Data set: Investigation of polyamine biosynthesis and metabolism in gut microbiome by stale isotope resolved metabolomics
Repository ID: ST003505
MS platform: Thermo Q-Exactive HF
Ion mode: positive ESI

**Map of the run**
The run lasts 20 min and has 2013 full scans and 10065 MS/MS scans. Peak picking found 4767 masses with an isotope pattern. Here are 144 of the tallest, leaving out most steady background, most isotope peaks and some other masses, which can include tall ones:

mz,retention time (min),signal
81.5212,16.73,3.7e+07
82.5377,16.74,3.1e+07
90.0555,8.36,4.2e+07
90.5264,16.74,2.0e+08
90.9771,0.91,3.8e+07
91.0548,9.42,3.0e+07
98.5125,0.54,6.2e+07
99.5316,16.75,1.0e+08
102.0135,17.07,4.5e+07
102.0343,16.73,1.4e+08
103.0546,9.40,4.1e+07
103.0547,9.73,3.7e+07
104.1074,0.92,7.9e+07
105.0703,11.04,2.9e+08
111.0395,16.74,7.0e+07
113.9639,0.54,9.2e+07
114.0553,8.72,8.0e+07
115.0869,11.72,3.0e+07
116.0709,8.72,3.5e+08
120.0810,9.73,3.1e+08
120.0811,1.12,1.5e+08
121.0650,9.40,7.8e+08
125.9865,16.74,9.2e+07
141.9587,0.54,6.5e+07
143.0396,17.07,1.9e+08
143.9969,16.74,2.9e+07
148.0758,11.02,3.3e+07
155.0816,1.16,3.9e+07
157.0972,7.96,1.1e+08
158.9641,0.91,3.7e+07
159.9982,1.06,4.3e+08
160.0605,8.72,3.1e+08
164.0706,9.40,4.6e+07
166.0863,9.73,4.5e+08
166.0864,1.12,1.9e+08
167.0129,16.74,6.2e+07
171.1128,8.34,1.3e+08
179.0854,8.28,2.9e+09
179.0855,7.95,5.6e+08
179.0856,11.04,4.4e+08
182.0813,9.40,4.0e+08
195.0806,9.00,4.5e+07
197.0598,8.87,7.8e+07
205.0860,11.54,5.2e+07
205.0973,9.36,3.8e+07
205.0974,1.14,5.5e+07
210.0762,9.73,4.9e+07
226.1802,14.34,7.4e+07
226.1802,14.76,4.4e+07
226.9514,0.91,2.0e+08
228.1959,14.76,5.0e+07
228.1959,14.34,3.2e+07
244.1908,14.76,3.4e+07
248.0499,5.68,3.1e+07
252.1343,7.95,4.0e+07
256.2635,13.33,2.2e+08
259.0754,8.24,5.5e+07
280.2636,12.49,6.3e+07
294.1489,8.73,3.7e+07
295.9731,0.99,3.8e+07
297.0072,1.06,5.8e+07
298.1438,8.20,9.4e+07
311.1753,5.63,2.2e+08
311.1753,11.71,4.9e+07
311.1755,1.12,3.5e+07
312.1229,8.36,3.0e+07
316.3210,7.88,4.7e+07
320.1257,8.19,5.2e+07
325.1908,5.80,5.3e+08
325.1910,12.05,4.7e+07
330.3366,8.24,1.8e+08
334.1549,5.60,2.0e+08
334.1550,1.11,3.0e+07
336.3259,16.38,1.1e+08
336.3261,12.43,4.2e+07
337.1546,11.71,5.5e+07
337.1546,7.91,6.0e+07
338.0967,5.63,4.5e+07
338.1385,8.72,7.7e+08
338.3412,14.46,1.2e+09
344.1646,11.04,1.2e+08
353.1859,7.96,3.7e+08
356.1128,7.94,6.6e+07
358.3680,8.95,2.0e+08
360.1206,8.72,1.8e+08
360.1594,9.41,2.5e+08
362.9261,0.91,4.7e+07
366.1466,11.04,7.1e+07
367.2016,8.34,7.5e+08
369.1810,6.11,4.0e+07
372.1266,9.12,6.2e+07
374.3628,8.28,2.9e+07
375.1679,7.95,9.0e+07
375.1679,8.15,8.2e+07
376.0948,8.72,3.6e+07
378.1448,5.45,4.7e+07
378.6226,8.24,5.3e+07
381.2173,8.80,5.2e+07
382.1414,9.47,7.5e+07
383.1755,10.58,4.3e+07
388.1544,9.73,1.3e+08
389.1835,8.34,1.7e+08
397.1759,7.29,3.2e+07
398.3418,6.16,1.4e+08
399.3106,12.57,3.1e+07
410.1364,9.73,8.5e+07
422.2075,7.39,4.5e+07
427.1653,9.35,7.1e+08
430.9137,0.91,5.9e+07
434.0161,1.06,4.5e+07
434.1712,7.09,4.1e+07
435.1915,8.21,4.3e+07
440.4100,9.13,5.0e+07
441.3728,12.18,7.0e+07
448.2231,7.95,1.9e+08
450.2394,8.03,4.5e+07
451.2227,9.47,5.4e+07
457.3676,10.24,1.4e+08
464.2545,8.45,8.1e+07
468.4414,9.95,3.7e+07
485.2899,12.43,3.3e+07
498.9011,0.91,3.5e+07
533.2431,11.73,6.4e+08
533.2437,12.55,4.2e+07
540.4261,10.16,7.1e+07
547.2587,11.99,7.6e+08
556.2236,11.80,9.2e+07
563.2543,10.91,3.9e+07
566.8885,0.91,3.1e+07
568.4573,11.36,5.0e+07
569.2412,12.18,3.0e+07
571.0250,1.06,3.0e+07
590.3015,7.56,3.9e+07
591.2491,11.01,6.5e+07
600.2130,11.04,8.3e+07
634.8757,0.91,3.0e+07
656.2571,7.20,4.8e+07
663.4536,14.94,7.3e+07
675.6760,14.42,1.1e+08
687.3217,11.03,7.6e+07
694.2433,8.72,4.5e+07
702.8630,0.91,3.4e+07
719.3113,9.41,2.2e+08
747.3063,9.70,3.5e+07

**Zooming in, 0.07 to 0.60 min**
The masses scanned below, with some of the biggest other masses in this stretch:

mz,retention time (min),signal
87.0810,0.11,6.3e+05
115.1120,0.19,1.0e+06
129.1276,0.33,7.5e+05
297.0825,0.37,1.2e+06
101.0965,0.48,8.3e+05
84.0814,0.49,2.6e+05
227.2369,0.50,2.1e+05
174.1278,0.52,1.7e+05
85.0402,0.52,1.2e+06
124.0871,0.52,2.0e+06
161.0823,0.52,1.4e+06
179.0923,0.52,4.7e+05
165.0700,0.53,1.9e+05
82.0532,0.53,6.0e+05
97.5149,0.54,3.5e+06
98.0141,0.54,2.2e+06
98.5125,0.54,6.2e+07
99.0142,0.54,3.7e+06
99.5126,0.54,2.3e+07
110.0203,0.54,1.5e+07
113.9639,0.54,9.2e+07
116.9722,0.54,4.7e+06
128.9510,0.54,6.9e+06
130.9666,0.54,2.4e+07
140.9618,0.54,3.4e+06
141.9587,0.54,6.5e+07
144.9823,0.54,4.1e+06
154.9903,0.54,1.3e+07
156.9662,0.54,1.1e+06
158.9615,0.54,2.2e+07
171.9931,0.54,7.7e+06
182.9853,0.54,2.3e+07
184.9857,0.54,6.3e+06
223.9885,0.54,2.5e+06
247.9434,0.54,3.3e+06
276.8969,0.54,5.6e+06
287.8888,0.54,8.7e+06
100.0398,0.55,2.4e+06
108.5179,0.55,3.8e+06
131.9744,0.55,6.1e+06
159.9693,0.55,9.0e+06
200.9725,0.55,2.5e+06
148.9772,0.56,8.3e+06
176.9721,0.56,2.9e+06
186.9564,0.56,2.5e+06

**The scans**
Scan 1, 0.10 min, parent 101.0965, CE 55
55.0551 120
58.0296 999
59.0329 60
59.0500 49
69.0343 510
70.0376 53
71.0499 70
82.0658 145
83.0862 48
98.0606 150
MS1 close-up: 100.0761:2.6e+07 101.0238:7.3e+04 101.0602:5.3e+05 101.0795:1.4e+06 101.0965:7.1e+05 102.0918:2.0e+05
Best ion formula, uncertain: C6H13O+. The call may need more than this one scan. The spectrum may be mixed.

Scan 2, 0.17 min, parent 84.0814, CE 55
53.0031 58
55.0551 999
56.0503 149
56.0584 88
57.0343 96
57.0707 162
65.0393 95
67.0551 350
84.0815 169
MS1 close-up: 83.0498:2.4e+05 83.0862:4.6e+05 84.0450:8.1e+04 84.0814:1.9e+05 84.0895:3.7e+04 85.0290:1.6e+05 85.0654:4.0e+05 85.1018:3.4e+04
Likely formula C5H9N ([M+H]+, ion C5H10N+). Confidence 0.72.
Ranked candidates for C5H9N [M+H]+: 1,2,3,6-Tetrahydropyridine, C1=CCNCC1 (10%); other (90%)
Assigned peaks: 84.0815 = C5H10N+ (precursor); 67.0551 = C5H7+; 57.0707 = C4H9+; 56.0503 = C3H6N+; 55.0551 = C4H7+

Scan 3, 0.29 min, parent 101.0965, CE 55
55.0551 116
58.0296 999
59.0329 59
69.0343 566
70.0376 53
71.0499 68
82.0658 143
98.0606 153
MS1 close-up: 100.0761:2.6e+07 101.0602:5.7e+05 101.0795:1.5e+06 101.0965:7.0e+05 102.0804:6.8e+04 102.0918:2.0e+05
Fragments with one fitting formula: 71.0499 C4H7O+. Formula: undetermined. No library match. The spectrum may be mixed.

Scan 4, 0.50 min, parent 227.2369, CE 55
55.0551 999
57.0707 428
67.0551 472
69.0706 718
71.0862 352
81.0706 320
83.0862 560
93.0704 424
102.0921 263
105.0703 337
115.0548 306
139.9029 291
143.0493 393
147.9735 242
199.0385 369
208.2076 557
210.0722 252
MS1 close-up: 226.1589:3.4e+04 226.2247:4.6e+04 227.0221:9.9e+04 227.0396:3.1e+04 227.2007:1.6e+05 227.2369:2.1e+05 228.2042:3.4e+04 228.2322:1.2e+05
Best ion formula, uncertain: C15H31O+. Confidence 0.82. The spectrum may be mixed.
Assigned peaks: 83.0862 = C6H11+; 81.0706 = C6H9+; 71.0862 = C5H11+; 69.0706 = C5H9+; 67.0551 = C5H7+; 57.0707 = C4H9+; 55.0551 = C4H7+

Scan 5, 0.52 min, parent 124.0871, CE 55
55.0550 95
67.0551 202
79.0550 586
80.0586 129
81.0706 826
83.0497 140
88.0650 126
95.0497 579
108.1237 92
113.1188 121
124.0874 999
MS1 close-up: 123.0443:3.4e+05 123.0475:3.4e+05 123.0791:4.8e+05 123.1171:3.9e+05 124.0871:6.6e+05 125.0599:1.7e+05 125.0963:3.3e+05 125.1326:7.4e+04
Likely formula C6H9N3 ([M+H]+, ion C6H10N3+).

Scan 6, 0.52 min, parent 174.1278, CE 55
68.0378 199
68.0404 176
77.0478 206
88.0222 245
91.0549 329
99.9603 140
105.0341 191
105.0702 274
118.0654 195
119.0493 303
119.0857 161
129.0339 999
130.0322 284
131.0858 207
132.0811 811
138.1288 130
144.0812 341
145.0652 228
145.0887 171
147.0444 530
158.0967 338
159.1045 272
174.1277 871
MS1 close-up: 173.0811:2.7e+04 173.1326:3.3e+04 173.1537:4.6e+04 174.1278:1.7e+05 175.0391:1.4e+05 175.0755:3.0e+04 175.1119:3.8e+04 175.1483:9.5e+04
The ion is C12H16N+.

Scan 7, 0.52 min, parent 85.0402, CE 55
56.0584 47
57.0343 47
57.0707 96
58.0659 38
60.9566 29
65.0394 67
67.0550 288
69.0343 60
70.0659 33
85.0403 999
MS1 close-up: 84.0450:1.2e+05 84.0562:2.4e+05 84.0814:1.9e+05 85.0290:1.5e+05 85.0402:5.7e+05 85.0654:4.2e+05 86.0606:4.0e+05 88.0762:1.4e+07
Formula: undetermined. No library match. The spectrum may be mixed.

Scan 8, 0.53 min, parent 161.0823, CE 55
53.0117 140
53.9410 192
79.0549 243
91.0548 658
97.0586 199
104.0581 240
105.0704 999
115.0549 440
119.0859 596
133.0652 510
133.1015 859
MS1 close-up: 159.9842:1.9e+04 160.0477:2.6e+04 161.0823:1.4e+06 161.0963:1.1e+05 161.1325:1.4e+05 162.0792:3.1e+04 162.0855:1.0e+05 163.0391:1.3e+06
Best ion formula, uncertain: C8H9N4+. A better scan would help confirm this.

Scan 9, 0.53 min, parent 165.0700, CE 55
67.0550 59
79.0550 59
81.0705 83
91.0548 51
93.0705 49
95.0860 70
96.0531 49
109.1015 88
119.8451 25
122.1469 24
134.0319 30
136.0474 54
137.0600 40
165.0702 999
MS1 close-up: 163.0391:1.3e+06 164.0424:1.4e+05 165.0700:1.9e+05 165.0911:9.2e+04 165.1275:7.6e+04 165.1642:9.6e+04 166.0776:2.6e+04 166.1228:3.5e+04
The ion is C13H9+. Possibly formed in the source. The spectrum may be mixed.

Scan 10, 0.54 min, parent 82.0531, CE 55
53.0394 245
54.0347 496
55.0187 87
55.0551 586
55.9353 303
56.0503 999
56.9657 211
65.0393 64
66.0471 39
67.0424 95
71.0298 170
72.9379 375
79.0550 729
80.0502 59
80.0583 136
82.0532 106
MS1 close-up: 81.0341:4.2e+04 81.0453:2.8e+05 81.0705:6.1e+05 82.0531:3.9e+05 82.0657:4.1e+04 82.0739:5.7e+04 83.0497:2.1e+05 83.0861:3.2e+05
Formula: undetermined. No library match.

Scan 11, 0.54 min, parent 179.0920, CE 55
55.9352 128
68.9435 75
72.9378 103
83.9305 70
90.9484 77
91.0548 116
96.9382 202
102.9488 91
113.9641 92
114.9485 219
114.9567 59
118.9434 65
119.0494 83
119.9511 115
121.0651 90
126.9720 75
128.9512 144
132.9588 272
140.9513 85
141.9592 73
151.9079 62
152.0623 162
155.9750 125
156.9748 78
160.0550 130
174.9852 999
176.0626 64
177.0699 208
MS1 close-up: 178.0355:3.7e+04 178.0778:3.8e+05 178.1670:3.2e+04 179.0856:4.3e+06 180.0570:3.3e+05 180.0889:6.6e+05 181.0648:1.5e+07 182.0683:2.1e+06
Formula: undetermined. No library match. The spectrum may be mixed.

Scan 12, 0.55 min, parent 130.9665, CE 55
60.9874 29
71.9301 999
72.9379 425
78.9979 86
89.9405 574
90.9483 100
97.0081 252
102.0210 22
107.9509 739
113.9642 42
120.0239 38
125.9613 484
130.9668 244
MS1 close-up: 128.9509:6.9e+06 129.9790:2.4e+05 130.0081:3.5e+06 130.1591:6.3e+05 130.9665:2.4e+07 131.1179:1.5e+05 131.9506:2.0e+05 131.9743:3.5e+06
Likely inorganic or metal-containing ion. Confidence 0.80.

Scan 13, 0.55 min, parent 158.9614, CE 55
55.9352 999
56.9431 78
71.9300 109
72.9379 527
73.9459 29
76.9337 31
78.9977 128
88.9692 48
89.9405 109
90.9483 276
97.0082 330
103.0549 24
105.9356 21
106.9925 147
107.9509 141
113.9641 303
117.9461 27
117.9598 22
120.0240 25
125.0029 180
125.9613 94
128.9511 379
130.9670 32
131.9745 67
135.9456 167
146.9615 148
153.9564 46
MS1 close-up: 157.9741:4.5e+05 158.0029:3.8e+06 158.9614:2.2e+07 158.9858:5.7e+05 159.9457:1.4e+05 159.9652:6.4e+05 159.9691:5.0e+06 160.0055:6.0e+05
Likely salt cluster ion. Confidence 0.80.

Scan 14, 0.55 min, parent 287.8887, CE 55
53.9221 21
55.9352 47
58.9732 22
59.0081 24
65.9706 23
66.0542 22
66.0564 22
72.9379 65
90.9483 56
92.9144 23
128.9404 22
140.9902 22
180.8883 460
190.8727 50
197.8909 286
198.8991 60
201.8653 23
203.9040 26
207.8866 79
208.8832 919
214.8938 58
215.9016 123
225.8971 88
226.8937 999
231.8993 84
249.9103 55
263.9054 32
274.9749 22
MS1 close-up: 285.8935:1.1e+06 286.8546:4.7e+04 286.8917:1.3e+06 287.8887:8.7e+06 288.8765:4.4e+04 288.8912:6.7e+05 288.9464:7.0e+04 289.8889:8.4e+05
Likely inorganic or metal-containing ion. Confidence 0.80.

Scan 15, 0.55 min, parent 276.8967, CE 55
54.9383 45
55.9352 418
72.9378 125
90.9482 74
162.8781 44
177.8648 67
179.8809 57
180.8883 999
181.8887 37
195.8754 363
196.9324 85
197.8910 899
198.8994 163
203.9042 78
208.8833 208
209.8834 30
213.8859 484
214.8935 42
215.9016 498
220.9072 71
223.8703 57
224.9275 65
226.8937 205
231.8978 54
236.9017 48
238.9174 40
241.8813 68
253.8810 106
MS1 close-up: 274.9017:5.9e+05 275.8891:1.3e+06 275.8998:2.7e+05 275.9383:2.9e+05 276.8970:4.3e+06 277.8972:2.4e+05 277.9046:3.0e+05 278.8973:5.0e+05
Likely inorganic or metal-containing ion. Confidence 0.80.

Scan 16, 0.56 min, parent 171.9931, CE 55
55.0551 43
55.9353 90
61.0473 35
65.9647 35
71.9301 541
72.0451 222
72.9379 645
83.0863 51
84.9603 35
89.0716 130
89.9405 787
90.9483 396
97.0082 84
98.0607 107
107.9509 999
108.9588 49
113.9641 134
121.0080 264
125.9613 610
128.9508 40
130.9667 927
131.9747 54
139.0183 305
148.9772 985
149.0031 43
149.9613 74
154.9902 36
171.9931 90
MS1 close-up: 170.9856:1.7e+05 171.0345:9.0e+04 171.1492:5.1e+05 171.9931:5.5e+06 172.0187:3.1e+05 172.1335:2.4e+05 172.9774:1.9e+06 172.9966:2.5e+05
Reads as iron adduct ion (FeC4H8N2O2+). A better scan would help confirm this. Confidence 0.88.

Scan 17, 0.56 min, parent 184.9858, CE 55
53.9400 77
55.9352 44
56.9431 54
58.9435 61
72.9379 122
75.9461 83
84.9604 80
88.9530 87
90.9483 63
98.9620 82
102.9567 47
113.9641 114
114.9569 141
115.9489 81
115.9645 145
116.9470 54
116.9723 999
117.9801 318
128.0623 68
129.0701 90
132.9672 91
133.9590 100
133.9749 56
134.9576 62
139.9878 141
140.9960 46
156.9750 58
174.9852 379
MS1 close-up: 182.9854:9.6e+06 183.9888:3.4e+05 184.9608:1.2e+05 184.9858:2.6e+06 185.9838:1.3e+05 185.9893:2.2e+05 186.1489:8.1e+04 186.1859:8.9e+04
Likely inorganic or metal-containing ion. Confidence 0.65.

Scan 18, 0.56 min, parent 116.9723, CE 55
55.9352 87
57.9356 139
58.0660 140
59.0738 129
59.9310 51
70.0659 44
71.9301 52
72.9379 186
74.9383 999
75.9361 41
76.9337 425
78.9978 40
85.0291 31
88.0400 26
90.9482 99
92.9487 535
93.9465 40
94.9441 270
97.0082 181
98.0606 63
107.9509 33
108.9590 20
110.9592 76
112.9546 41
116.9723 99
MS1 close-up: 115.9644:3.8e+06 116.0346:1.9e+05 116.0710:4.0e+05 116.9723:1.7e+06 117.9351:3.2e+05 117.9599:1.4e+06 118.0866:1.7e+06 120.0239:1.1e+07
Likely inorganic or metal-containing ion. Confidence 0.80.

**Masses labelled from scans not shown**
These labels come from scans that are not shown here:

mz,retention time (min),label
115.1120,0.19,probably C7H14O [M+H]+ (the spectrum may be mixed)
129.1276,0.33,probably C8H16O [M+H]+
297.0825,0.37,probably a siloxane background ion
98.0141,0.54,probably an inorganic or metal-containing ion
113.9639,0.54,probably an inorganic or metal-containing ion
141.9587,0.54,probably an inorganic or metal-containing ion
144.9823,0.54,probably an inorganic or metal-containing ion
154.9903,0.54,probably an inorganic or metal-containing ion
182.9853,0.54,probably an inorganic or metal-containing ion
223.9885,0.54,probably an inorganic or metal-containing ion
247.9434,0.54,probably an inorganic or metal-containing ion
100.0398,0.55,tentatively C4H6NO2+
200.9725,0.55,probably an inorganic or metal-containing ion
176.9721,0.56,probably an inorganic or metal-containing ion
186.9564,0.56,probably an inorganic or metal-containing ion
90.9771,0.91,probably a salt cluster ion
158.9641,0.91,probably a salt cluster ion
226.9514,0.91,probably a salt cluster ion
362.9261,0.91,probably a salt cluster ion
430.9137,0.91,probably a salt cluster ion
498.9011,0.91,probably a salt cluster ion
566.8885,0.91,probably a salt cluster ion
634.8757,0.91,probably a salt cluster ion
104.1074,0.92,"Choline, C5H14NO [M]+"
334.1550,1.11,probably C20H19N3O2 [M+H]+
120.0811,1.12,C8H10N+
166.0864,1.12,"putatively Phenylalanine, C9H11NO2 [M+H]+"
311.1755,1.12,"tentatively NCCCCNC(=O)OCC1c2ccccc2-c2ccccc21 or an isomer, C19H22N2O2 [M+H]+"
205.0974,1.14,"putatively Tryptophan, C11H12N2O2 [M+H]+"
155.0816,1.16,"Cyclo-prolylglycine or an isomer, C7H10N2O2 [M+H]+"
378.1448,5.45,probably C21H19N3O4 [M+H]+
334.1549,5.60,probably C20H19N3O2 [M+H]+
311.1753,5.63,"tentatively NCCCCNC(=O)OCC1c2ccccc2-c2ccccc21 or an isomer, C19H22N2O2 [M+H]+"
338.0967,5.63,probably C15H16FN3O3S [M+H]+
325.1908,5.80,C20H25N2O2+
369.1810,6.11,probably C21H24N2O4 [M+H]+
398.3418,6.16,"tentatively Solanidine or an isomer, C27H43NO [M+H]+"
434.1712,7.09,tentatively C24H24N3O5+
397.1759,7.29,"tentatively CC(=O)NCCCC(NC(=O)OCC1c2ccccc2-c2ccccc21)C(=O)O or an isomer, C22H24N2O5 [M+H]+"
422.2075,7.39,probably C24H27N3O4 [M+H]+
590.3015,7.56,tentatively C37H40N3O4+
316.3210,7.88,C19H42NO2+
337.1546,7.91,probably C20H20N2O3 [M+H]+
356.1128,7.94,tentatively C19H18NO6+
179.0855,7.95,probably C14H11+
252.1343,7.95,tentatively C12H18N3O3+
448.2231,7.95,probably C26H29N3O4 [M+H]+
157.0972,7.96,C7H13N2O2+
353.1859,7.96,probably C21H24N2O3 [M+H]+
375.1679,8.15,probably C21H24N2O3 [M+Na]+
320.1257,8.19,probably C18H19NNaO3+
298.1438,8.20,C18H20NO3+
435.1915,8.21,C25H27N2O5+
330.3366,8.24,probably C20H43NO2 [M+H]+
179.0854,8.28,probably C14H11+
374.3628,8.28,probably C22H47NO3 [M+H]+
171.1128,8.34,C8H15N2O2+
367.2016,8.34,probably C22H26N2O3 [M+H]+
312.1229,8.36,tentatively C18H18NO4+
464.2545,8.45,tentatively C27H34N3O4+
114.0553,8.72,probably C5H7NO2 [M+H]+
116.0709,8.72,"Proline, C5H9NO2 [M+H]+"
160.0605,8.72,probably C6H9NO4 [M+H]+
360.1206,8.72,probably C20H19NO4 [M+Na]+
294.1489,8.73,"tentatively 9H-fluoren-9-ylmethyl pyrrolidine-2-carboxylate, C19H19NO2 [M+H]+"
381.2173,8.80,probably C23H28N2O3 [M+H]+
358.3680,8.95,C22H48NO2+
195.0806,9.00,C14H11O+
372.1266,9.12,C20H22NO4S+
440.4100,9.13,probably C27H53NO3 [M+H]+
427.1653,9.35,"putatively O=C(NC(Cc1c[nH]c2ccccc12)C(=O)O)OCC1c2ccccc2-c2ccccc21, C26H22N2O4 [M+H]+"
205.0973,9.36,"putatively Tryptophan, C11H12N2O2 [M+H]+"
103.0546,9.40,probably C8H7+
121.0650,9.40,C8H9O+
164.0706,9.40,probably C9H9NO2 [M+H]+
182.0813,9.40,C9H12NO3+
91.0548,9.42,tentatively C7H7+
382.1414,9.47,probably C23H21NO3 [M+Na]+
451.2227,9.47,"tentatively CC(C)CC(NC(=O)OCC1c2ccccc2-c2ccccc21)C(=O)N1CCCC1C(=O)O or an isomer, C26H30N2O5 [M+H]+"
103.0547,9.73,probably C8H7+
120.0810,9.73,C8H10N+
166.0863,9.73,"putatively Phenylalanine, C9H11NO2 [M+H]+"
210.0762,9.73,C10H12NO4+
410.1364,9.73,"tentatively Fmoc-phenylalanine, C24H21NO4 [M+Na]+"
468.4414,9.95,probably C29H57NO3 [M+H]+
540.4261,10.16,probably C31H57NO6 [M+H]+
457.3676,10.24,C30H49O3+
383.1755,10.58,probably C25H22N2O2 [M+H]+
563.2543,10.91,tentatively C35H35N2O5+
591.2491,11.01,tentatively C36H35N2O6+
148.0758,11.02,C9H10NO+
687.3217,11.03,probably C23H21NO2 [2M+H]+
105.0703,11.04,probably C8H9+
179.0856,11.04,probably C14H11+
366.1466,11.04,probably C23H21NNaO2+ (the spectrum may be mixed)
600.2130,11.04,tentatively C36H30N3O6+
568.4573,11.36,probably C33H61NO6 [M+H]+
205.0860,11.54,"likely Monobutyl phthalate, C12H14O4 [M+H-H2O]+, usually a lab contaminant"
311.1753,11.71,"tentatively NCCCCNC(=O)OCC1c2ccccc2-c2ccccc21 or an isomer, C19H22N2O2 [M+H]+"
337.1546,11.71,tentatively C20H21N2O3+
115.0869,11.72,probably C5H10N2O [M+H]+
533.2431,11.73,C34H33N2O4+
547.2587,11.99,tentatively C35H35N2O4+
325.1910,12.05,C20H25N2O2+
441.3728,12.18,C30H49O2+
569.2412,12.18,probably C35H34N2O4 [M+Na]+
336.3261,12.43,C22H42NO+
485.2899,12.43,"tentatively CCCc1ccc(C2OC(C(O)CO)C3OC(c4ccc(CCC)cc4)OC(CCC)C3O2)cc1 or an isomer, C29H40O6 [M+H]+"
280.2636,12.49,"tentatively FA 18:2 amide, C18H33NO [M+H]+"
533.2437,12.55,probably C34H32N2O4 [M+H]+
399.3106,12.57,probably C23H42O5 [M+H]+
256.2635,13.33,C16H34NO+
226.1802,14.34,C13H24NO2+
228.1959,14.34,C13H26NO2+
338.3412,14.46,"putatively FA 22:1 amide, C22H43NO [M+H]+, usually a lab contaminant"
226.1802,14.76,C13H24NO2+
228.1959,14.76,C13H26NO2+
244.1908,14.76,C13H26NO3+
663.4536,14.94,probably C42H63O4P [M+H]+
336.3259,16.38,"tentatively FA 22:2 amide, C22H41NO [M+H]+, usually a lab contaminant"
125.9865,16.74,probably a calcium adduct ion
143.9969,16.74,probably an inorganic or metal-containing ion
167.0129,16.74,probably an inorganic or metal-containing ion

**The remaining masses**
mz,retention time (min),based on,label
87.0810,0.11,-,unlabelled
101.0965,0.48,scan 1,tentatively C6H13O+ (the spectrum may be mixed)
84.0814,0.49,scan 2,probably C5H9N [M+H]+
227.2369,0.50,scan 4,tentatively C15H31O+ (the spectrum may be mixed)
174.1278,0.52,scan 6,probably C12H16N+
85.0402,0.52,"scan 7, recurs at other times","unlabelled (perhaps background, or a peak's tail)"
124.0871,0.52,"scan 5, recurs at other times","probably C6H9N3 [M+H]+ (perhaps background, or a peak's tail)"
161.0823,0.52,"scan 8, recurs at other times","tentatively C8H9N4+ (perhaps background, or a peak's tail)"
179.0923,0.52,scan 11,unlabelled
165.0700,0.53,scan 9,probably C13H9+ (the spectrum may be mixed)
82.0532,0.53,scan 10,unlabelled
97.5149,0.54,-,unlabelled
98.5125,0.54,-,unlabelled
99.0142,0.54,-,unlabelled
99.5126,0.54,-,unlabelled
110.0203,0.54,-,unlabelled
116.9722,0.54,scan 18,probably an inorganic or metal-containing ion
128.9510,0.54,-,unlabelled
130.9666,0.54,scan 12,probably an inorganic or metal-containing ion
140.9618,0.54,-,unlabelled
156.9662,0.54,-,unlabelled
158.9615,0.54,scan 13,probably a salt cluster ion
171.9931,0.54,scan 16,probably an iron adduct ion
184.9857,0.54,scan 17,probably an inorganic or metal-containing ion
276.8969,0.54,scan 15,probably an inorganic or metal-containing ion
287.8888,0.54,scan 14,probably an inorganic or metal-containing ion
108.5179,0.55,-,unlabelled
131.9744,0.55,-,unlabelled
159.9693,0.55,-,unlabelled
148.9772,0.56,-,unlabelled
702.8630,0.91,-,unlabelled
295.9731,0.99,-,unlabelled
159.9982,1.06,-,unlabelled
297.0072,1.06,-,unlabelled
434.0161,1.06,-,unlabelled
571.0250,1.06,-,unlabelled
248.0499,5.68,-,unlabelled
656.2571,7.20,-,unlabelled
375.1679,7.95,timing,probably [M+Na]+ of the molecule that gives 353.1859 (C21H24N2O3)
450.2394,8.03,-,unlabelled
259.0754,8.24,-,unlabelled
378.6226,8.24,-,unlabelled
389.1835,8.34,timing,probably [M+Na]+ of the molecule that gives 367.2016 (C22H26N2O3)
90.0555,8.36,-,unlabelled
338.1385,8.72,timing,probably [M+H]+ of the molecule that gives 360.1206 (C20H19NO4)
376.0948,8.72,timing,probably [M+K]+ of the molecule that gives 360.1206 (C20H19NO4)
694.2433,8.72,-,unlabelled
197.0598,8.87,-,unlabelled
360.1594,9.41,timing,probably [M+H]+ of the molecule that gives 382.1414 (C23H21NO3)
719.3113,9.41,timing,probably [2M+H]+ of the molecule that gives 382.1414 (C23H21NO3)
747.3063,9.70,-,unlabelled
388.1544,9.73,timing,probably [M+H]+ of the molecule that gives 410.1364 (tentatively Fmoc-phenylalanine)
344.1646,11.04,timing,probably [M+H]+ of the molecule that gives 687.3217 (C23H21NO2)
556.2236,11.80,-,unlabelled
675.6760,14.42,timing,"probably [2M+H]+ of the molecule that gives 338.3412 (putatively FA 22:1 amide), usually a lab contaminant"
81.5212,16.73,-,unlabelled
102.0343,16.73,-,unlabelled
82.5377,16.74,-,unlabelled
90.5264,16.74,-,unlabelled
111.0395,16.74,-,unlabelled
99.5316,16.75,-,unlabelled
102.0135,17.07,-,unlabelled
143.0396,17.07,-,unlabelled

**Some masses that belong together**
- At 7.96 min, 2 masses probably come from one molecule, C21H24N2O3: 353.1859 [M+H]+ and 375.1679 [M+Na]+.
- At 8.34 min, 2 masses probably come from one molecule, C22H26N2O3: 367.2016 [M+H]+ and 389.1835 [M+Na]+.
- At 8.72 min, 3 masses probably come from one molecule, C20H19NO4: 360.1206 [M+Na]+, 338.1385 [M+H]+ and 376.0948 [M+K]+.
- At 9.47 min, 3 masses probably come from one molecule, C23H21NO3: 382.1414 [M+Na]+, 360.1594 [M+H]+ and 719.3113 [2M+H]+.
- At 9.73 min, 2 masses probably come from one molecule, tentatively Fmoc-phenylalanine (C24H21NO4): 410.1364 [M+Na]+ and 388.1544 [M+H]+.
- At 11.03 min, 2 masses probably come from one molecule, C23H21NO2: 687.3217 [2M+H]+ and 344.1646 [M+H]+.
- At 14.46 min, 2 masses probably come from one molecule, putatively FA 22:1 amide (C22H43NO), usually a lab contaminant: 338.3412 [M+H]+ and 675.6760 [2M+H]+.